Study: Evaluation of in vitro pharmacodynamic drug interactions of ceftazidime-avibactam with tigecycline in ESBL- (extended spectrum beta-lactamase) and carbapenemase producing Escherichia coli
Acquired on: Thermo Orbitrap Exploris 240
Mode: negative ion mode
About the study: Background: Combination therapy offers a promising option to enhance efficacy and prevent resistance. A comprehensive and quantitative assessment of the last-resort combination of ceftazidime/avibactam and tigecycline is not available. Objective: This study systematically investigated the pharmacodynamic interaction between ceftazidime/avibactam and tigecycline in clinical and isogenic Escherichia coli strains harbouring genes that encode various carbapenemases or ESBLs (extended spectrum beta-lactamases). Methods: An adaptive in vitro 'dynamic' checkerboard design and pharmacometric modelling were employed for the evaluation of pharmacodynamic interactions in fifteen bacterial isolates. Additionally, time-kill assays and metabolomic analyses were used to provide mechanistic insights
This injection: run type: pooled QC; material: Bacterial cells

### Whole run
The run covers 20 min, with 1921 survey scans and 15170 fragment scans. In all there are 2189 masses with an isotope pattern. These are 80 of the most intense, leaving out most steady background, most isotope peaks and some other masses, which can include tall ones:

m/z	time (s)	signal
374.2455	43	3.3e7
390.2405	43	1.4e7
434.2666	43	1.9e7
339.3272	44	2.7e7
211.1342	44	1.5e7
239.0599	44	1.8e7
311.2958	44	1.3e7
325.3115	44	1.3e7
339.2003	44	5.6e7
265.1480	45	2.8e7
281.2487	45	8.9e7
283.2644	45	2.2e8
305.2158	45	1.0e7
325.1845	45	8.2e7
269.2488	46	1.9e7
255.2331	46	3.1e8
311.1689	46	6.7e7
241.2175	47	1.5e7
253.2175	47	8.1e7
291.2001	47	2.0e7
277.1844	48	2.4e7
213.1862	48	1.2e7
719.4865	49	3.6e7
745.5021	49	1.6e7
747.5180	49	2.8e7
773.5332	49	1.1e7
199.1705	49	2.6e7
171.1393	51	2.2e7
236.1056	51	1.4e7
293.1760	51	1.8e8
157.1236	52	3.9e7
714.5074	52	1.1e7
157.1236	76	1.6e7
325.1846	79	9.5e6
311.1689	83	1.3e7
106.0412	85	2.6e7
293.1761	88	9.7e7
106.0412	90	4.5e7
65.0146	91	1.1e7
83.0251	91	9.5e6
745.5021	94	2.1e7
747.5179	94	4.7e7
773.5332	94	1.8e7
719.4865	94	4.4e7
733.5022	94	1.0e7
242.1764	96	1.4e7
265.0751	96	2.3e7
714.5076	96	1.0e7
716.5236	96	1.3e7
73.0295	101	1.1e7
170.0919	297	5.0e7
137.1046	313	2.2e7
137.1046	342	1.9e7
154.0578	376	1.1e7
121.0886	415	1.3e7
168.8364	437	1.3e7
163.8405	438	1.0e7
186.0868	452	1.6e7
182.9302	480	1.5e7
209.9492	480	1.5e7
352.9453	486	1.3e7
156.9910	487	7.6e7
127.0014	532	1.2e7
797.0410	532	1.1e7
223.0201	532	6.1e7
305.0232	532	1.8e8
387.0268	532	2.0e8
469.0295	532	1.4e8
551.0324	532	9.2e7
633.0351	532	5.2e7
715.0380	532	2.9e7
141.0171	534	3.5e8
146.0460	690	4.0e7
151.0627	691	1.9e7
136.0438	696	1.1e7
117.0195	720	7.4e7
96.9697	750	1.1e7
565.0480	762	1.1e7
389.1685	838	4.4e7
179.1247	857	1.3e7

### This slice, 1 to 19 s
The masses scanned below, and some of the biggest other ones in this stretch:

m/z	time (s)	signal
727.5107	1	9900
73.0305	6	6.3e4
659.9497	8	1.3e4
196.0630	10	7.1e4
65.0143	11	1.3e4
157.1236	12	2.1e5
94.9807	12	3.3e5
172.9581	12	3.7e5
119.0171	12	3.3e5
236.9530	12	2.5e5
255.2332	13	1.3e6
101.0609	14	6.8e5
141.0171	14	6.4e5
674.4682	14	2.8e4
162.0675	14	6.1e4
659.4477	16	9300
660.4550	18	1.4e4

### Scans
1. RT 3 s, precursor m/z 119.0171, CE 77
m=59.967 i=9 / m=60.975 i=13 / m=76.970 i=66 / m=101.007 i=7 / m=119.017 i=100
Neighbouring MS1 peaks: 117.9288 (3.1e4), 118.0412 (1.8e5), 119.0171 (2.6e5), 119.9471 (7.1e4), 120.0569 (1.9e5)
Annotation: Best ion formula, uncertain: C4H7O2S-. Estimated probability 0.51.
Assigned peaks:
60.975: CHOS- loss of C3H6O
76.970: CHO2S- loss of C3H6
101.007: C4H5OS- loss of H2O
119.017: C4H7O2S- (precursor)

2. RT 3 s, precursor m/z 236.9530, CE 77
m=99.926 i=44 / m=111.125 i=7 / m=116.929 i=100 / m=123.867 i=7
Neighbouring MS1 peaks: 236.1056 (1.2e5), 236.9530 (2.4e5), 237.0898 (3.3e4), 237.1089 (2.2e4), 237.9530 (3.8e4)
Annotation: Likely inorganic or metal-containing ion. This scan alone may not settle the call. Estimated probability 0.78.

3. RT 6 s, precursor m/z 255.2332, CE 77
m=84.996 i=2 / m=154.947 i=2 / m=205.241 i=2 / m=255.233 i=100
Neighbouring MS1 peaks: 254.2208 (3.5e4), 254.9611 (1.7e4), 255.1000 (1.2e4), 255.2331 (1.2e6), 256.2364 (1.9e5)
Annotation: Composition C16H31O2-; not identified further.

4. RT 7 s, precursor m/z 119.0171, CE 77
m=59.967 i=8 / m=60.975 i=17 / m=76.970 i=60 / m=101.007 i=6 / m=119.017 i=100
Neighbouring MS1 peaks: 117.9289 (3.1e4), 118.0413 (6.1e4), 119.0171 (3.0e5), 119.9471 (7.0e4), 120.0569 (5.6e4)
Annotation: Best ion formula, uncertain: C4H7O2S-. Estimated probability 0.51. Class: Sulfonyls.
Assigned peaks:
60.975: CHOS- loss of C3H6O
76.970: CHO2S- loss of C3H6
101.007: C4H5OS- loss of H2O
119.017: C4H7O2S- (precursor)

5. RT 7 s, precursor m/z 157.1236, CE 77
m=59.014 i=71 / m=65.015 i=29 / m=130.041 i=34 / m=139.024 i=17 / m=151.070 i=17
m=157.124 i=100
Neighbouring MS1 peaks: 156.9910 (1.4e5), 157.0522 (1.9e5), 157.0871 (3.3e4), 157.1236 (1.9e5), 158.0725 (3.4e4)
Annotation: C9H17O2-; most likely C9H18O2 as [M-H]-. No structure assigned. The spectrum may be mixed.

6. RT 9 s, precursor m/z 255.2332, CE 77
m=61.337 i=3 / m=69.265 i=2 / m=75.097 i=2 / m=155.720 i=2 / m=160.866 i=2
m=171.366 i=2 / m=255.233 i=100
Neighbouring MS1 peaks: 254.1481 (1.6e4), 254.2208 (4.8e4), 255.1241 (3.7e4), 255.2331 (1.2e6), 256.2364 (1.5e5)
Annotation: Composition C16H31O2-; not identified further. This scan alone may not settle the call.

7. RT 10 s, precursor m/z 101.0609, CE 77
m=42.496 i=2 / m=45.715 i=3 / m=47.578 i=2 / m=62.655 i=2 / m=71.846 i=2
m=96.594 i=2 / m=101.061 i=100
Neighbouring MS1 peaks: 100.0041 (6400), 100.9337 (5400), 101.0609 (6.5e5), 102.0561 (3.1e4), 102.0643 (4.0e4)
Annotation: Composition C5H9O2-; not identified further. This scan alone may not settle the call.

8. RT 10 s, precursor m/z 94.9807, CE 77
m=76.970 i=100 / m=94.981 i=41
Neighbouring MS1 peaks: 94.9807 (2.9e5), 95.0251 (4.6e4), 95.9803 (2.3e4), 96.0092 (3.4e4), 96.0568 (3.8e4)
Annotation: CH3O3S-; most likely CH4O3S as [M-H]-. No structure assigned. This scan alone may not settle the call. Estimated probability 0.77.
Assigned peaks:
76.970: CHO2S- loss of H2O
94.981: CH3O3S- (precursor)
Chance of each structure for CH4O3S [M-H]-:
Methanesulfonic acid, CS(=O)(=O)O 29%
C=S(=O)(O)O 4%
none of these 67%

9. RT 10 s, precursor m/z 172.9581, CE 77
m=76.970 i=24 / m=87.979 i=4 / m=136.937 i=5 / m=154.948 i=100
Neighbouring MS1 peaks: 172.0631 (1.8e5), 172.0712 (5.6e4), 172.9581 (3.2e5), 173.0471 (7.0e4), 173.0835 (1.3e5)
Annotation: Composition C2H5O5S2-; not identified further. This scan alone may not settle the call. Estimated probability 0.91.
Assigned peaks:
76.970: CHO2S- loss of CH4O3S
136.937: C2HO3S2- loss of 2 H2O
154.948: C2H3O4S2- loss of H2O

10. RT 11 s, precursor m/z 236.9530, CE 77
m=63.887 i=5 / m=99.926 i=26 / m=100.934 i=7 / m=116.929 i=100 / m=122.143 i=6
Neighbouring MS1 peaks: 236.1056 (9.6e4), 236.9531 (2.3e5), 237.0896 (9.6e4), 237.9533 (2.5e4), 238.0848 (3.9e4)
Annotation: Likely inorganic or metal-containing ion. This scan alone may not settle the call. Estimated probability 0.78.

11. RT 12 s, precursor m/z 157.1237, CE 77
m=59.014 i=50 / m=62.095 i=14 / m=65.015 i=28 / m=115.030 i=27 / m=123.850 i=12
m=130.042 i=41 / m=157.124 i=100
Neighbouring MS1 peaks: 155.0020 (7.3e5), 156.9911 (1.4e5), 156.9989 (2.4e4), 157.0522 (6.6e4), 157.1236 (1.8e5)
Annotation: C9H17O2-; most likely C9H18O2 as [M-H]-. No structure assigned. The spectrum may be mixed.

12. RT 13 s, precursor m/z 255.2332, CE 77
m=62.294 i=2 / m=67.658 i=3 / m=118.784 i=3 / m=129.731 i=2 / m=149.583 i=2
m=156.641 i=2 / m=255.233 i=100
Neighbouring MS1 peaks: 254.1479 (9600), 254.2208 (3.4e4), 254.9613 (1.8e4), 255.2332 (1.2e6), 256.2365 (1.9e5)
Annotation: Best ion formula, uncertain: C16H31O2-. This scan alone may not settle the call.

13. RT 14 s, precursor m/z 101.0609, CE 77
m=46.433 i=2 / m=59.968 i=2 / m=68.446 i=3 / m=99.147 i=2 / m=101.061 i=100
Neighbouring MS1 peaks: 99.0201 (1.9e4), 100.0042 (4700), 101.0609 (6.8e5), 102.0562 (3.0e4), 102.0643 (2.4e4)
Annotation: Best ion formula, uncertain: C5H9O2-. This scan alone may not settle the call.

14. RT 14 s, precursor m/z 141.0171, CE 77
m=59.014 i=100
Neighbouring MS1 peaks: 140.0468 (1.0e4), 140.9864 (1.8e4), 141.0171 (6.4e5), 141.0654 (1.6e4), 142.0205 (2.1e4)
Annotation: Likely salt cluster ion: C4H6O4Na-. This scan alone may not settle the call. Estimated probability 0.95.

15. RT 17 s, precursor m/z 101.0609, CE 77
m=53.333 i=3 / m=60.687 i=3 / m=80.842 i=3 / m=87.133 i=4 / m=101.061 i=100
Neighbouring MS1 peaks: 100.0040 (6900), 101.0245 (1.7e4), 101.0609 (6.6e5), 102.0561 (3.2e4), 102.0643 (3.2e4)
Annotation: Composition C5H9O2-; not identified further. This scan alone may not settle the call.

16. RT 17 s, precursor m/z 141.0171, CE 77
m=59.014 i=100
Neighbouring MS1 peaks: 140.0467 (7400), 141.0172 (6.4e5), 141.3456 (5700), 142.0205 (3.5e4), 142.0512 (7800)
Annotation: Likely salt cluster ion: C4H6O4Na-. This scan alone may not settle the call. Estimated probability 0.95.

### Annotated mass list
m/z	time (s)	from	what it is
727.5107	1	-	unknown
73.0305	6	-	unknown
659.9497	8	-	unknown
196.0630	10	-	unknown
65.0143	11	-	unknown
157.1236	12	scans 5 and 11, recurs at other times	probably C9H18O2 [M-H]- (the spectrum may be mixed) (perhaps background, or a peak's tail)
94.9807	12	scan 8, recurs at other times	probably CH4O3S [M-H]- (perhaps background, or a peak's tail)
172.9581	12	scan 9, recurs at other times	probably C2H5O5S2- (perhaps background, or a peak's tail)
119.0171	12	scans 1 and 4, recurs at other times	tentatively C4H7O2S- (perhaps background, or a peak's tail)
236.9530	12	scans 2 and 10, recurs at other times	probably an inorganic or metal-containing ion (perhaps background, or a peak's tail)
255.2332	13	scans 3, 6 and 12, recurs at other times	probably C16H31O2- (perhaps background, or a peak's tail)
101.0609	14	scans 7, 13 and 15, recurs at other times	probably C5H9O2- (perhaps background, or a peak's tail)
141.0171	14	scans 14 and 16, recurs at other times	probably a salt cluster ion (perhaps background, or a peak's tail)
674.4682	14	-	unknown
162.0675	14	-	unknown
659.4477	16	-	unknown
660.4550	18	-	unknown